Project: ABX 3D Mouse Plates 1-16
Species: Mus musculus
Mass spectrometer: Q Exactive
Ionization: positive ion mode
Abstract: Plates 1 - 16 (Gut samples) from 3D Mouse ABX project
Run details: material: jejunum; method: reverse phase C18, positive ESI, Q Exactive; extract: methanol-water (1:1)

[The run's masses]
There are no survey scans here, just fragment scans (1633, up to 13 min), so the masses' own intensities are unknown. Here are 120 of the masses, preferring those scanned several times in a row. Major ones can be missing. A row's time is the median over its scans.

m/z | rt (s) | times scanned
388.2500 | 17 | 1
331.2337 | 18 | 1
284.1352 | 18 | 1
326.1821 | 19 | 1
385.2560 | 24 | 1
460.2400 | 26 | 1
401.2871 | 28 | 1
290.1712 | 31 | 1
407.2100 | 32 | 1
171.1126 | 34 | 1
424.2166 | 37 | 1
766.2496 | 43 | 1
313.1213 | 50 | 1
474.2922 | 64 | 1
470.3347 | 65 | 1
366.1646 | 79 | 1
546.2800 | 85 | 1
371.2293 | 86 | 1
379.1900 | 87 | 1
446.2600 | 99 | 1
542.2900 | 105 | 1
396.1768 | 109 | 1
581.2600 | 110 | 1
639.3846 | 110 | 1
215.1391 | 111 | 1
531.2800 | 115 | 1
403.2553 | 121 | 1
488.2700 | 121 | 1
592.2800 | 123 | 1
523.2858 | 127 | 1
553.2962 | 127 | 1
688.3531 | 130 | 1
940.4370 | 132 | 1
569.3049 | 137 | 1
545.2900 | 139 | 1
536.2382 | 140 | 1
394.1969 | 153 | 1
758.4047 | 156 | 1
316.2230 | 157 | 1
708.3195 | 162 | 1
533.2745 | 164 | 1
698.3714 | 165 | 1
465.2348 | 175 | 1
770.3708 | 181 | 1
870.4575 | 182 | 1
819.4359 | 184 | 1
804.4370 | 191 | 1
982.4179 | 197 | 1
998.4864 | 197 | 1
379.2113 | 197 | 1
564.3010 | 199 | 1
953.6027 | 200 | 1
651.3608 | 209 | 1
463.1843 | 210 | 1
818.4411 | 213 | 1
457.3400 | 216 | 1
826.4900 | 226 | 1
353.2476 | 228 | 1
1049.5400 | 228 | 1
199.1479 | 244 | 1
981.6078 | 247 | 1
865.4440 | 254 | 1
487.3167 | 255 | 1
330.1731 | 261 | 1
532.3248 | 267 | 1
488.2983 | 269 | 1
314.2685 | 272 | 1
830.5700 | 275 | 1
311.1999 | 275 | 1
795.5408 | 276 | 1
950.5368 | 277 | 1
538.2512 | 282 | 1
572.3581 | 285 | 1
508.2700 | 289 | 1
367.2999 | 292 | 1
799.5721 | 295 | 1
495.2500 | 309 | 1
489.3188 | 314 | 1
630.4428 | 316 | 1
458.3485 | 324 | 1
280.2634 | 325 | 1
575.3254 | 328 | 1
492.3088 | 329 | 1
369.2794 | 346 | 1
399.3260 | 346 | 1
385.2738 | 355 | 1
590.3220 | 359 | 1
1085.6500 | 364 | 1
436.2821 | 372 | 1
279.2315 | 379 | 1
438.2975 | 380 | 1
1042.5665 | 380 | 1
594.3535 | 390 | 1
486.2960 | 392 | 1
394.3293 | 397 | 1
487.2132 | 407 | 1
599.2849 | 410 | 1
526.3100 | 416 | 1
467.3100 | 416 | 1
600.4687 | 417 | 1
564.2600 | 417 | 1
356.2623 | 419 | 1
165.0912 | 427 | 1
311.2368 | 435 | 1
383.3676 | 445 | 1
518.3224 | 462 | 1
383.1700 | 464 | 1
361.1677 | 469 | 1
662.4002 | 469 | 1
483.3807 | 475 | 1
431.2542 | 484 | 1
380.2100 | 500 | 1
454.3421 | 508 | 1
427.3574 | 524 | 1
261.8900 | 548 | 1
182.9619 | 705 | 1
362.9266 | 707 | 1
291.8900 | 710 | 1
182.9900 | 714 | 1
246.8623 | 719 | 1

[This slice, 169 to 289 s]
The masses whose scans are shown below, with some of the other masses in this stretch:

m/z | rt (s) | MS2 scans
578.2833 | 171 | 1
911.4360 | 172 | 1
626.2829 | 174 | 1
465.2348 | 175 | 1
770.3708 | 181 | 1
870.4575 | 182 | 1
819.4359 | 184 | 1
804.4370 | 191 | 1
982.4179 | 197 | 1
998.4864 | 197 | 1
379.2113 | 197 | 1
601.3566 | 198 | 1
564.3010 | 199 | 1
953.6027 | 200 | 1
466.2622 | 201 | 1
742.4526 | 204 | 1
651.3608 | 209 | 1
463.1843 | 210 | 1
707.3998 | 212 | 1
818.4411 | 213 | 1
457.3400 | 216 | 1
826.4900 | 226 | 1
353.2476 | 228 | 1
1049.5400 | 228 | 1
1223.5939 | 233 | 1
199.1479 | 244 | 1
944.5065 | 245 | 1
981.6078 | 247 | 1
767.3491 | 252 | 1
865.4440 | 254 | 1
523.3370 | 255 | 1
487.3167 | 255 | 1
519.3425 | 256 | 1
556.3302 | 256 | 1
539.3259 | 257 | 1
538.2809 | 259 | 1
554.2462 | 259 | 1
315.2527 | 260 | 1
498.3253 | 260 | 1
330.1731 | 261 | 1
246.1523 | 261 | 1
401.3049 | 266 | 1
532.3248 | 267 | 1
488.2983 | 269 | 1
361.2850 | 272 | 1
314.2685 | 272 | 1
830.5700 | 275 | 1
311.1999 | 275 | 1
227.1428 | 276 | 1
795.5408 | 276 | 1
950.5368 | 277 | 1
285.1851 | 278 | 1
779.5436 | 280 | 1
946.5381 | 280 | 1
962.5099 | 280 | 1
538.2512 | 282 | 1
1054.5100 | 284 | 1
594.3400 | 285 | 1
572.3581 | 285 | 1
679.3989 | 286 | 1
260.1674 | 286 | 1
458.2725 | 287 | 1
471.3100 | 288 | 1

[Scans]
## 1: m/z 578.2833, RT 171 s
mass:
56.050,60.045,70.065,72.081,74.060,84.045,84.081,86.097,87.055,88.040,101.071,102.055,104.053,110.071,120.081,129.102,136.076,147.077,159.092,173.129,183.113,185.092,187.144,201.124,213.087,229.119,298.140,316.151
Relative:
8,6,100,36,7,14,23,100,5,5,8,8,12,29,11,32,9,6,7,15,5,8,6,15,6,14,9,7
By mass alone: 110.071 C5H8N3+, 86.097 C5H12N+, 84.081 C5H10N+, 72.081 C4H10N+, 70.065 C4H8N+.

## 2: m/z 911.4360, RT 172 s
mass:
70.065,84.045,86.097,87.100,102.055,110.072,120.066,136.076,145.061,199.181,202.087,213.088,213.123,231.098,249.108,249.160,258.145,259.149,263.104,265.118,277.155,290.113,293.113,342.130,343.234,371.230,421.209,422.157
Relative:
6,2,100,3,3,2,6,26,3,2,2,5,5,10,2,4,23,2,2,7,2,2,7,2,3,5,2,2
By mass alone: 136.076 C8H10NO+, 120.066 C4H10NO3+, 86.097 C5H12N+, 70.065 C4H8N+.

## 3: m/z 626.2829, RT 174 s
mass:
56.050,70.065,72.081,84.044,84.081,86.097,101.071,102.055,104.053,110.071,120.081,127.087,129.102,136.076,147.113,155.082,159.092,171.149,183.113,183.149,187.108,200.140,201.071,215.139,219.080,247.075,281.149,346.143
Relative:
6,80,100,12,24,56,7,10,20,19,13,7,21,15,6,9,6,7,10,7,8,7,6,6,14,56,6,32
Formula candidates: C34H41N3NaO7+ 0.26. By mass alone: 110.071 C5H8N3+, 86.097 C5H12N+, 84.081 C5H10N+, 72.081 C4H10N+, 70.065 C4H8N+.

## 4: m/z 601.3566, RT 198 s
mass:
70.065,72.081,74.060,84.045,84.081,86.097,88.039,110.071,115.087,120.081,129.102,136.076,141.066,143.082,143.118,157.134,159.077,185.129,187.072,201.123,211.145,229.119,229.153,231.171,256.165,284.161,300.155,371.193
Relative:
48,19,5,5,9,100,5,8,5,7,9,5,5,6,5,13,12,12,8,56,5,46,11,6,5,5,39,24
Ion C27H49N6O9+, likely [M+H]+ of C27H48N6O9; structure open. Class: Carboxylic acids and derivatives.

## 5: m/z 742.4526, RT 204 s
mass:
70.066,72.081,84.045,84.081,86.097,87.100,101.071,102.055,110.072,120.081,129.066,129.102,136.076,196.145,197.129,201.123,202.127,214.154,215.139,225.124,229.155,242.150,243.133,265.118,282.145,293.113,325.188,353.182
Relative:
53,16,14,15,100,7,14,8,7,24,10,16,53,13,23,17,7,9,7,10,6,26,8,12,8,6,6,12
By mass alone: 136.076 C8H10NO+, 120.081 C8H10N+, 86.097 C5H12N+, 72.081 C4H10N+, 70.066 C4H8N+.

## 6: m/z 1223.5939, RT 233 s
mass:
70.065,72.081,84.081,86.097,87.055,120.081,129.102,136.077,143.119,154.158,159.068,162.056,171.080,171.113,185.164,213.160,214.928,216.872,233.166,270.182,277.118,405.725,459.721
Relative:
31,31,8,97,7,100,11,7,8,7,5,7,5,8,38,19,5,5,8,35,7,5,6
By mass alone: 120.081 C8H10N+, 86.097 C5H12N+, 84.081 C5H10N+, 72.081 C4H10N+, 70.065 C4H8N+.

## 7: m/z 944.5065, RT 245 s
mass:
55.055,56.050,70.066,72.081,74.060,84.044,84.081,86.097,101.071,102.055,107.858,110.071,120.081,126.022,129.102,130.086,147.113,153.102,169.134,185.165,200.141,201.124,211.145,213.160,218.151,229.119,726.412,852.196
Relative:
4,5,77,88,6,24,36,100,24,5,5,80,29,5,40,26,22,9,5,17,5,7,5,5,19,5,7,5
By mass alone: 110.071 C5H8N3+, 86.097 C5H12N+, 84.081 C5H10N+, 72.081 C4H10N+, 70.066 C4H8N+.

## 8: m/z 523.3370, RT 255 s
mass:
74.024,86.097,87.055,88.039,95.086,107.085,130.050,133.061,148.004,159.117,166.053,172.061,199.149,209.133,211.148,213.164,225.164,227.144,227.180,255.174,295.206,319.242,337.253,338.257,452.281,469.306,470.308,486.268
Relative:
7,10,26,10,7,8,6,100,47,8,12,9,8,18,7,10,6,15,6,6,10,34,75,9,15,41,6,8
[M+H]+ of C28H46N2O7; probably Asn-CA, CC(CCC(=O)NC(CC(N)=O)C(=O)O)C1CCC2C3C(O)CC4CC(O)CCC4(C)C3CC(O)C12C or a near isomer.
Chance of each structure for C28H46N2O7 [M+H]+:
  Asn-CA, CC(CCC(=O)NC(CC(N)=O)C(=O)O)C1CCC2C3C(O)CC4CC(O)CCC4(C)C3CC(O)C12C 0.23
  other 0.77

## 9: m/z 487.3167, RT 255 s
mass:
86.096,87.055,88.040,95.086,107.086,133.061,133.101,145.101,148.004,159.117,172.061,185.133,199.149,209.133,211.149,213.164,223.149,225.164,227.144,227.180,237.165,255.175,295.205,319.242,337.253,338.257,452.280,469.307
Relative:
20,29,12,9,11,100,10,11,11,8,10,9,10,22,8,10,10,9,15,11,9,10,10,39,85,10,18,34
Elutes with scan 8, and the two masses fit one molecule, C28H46N2O7, as [M+H]+ there and [M+H-2H2O]+ here. So this ion is probably C28H43N2O5+.

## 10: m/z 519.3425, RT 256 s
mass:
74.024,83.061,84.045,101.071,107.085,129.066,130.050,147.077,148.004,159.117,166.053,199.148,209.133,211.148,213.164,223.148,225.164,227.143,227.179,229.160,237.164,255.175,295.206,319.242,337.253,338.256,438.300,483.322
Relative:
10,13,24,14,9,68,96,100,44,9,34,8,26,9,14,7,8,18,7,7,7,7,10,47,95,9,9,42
Ion formula C29H47N2O6+; adduct and structure open.

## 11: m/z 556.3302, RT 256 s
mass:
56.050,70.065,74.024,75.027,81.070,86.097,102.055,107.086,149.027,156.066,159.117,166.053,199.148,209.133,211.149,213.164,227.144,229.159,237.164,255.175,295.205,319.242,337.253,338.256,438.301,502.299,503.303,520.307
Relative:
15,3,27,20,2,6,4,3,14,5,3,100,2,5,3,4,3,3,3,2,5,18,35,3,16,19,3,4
Ion C29H50NO7S+, likely [M+H]+ of C29H49NO7S; structure open. Class: Steroids and steroid derivatives.
Chance of each structure for C29H49NO7S [M+H]+:
  CC(CCC(=O)NC(CCS(C)=O)C(=O)O)C1CCC2C3C(O)CC4CC(O)CCC4(C)C3CC(O)C12C (in silico) 0.17
  CC(CCC(=O)NC(CCS(C)=O)C(=O)O)C1CCC2C3C(O)C(O)C4CC(O)CCC4(C)C3CCC12C (in silico) 0.04
  other 0.79

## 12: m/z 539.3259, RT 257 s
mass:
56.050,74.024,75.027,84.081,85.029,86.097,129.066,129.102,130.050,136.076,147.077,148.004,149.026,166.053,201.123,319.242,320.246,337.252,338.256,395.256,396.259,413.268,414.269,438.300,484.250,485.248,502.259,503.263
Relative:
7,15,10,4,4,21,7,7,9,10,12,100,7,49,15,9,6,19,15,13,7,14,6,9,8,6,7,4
By mass alone: 147.077 C5H11N2O3+, 136.076 C8H10NO+, 130.050 C5H8NO3+, 86.097 C5H12N+, 74.024 C2H4NO2+.

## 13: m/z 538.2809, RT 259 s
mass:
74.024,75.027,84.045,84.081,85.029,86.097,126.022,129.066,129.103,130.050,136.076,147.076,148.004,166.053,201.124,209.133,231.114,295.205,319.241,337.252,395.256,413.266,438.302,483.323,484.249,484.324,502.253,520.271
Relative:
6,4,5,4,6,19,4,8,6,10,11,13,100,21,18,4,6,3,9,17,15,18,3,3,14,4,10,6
[M+Na]+ of C26H45NO7S: Taurocholic acid, CC(CCC(=O)NCCS(=O)(=O)O)C1CCC2C3C(O)CC4CC(O)CCC4(C)C3CC(O)C12C, or an isomer much like it.
Chance of each structure for C26H45NO7S [M+Na]+:
  Taurocholic acid, CC(CCC(=O)NCCS(=O)(=O)O)C1CCC2C3C(O)CC4CC(O)CCC4(C)C3CC(O)C12C 0.48
  CC(CCC(=O)NCCS(=O)(=O)O)C1CCC2C3(O)CCC4CC(O)CCC4(C)C3CC(O)C12C 0.08
  CC(CCC(=O)NCCS(=O)(=O)O)C1CCC2C3C(O)CC4CC(O)CCC4(C)C3(O)CCC12C 0.05
  other 0.39

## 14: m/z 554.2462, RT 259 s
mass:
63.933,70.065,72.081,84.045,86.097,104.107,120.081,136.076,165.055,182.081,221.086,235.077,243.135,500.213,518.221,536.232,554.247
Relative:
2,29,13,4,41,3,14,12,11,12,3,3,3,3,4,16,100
Level 4: C27H33FN7O3P | [M+H]+.

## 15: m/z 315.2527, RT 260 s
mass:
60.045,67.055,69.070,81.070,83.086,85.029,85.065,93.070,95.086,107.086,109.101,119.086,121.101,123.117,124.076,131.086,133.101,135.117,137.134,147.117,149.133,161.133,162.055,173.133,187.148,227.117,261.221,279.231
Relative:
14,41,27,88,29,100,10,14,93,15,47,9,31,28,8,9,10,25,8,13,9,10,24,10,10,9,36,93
Ion formula C18H35O4+; adduct and structure open.

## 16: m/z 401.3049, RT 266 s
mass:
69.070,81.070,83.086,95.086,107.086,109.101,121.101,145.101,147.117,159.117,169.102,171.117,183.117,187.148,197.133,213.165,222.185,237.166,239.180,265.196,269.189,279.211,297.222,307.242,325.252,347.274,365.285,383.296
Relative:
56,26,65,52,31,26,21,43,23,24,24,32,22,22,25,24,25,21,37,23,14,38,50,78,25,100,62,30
Precursor ion composition C26H41O3+; no structure assigned.

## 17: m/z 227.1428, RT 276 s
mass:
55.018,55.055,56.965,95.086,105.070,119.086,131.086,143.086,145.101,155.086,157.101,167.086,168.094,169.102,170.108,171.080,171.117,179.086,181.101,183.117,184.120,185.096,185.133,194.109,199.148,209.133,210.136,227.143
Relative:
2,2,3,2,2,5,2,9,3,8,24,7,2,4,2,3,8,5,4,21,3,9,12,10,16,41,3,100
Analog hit: Dehydrocostus lactone | C=C1C(=O)OC2C1CCC(=C)C1CCC(=C)C12 | [M+H-H2O]+ | delta +14.0157 | +CH2. (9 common, 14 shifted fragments) Ion formula C16H19O+. Most simply one more CH2 (methylated form or homolog), position undetermined. The scaffold is a hypothesis.

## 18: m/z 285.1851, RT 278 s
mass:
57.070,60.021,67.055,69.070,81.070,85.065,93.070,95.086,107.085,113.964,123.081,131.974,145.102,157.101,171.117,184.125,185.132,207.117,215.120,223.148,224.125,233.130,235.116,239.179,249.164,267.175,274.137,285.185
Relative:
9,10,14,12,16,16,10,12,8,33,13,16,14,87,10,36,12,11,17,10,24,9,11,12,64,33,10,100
Ion formula C19H25O2+; adduct and structure open.

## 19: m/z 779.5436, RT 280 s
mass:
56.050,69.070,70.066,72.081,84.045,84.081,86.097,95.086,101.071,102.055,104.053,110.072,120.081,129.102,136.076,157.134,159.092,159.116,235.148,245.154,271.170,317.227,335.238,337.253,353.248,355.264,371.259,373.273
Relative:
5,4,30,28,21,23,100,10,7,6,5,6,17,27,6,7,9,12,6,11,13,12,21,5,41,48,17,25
By mass alone: 86.097 C5H12N+, 84.081 C5H10N+, 84.045 C4H6NO+, 72.081 C4H10N+, 70.066 C4H8N+.

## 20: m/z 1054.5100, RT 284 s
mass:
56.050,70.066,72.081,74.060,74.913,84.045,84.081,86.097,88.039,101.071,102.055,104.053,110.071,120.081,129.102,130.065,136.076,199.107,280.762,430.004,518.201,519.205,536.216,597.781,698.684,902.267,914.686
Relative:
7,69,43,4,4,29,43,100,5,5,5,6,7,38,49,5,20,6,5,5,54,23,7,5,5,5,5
By mass alone: 120.081 C8H10N+, 86.097 C5H12N+, 84.081 C5H10N+, 72.081 C4H10N+, 70.066 C4H8N+.

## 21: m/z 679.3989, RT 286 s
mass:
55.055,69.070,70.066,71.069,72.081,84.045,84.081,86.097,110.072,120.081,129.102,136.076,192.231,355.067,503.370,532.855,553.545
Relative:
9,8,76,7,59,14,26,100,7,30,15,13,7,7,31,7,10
By mass alone: 120.081 C8H10N+, 86.097 C5H12N+, 84.081 C5H10N+, 72.081 C4H10N+, 70.066 C4H8N+.

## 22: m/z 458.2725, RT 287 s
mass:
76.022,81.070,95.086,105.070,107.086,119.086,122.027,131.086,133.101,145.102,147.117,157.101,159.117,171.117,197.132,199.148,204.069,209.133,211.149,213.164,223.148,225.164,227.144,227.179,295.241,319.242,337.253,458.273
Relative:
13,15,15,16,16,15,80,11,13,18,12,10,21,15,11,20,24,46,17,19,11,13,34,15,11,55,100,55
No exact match. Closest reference: Cys-CA, CC(CCC(=O)NC(CS)C(=O)O)C1CCC2C3C(O)CC4CC(O)CCC4(C)C3CC(O)C12C ([M+H-2H2O]+ 476.2829), shifted by -18.0106 (-H2O). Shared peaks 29, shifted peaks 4. Ion formula C27H40NO3S+. The scaffold is a hypothesis.

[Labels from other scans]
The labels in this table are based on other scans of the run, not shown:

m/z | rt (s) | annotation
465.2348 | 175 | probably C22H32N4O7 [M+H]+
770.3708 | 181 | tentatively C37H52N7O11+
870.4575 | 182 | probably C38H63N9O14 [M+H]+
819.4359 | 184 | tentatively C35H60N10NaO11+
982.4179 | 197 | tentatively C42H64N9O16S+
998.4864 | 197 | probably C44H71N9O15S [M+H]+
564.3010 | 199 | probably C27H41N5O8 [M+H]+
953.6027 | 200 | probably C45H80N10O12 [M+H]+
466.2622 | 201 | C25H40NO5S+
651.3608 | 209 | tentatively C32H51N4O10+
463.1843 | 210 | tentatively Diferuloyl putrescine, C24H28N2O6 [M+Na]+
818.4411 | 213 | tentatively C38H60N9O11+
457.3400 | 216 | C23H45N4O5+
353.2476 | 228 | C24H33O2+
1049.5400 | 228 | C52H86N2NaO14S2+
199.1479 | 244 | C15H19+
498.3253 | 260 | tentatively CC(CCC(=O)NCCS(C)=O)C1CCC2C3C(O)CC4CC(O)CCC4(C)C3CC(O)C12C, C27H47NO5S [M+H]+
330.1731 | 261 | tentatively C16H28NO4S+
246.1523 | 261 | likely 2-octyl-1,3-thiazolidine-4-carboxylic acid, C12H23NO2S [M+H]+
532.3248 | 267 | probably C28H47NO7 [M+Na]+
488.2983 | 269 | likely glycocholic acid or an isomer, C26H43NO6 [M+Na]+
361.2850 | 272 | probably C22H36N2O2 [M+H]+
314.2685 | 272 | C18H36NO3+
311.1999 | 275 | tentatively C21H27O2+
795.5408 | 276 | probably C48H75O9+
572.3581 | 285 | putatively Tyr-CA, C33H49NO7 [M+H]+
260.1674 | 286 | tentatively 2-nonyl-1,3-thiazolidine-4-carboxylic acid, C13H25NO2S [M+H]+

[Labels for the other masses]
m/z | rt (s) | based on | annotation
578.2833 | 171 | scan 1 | unknown
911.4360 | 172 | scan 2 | unknown
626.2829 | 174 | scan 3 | unknown
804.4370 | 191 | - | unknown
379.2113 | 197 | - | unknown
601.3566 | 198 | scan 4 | probably C27H48N6O9 [M+H]+
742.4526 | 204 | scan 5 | unknown
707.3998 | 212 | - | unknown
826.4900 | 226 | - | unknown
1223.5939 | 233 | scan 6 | unknown
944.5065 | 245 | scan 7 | unknown
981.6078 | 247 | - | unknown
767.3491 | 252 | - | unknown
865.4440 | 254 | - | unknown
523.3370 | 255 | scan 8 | likely Asn-CA or an isomer, C28H46N2O7 [M+H]+
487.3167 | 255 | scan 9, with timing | probably [M+H-2H2O]+ of the molecule that gives 523.3370 (likely Asn-CA or an isomer)
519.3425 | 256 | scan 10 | C29H47N2O6+
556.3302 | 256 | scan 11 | probably C29H49NO7S [M+H]+
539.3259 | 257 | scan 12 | unknown
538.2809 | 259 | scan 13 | Taurocholic acid or an isomer, C26H45NO7S [M+Na]+
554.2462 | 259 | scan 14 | probably C27H33FN7O3P [M+H]+
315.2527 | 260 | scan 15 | C18H35O4+
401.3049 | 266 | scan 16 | C26H41O3+
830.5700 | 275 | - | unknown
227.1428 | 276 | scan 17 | C16H19O+
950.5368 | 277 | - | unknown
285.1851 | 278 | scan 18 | C19H25O2+
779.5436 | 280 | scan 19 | unknown
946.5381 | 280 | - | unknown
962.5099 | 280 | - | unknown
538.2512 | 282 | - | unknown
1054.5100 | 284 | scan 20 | unknown
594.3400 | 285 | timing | probably [M+Na]+ of the molecule that gives 572.3581 (putatively Tyr-CA)
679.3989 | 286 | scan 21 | unknown
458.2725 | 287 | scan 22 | C27H40NO3S+
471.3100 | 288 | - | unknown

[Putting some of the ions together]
- At 255 s, 2 masses probably come from one molecule, likely Asn-CA or an isomer (C28H46N2O7): 523.3370 [M+H]+ and 487.3167 [M+H-2H2O]+.
- At 285 s, 2 masses probably come from one molecule, putatively Tyr-CA (C33H49NO7): 572.3581 [M+H]+ and 594.3400 [M+Na]+.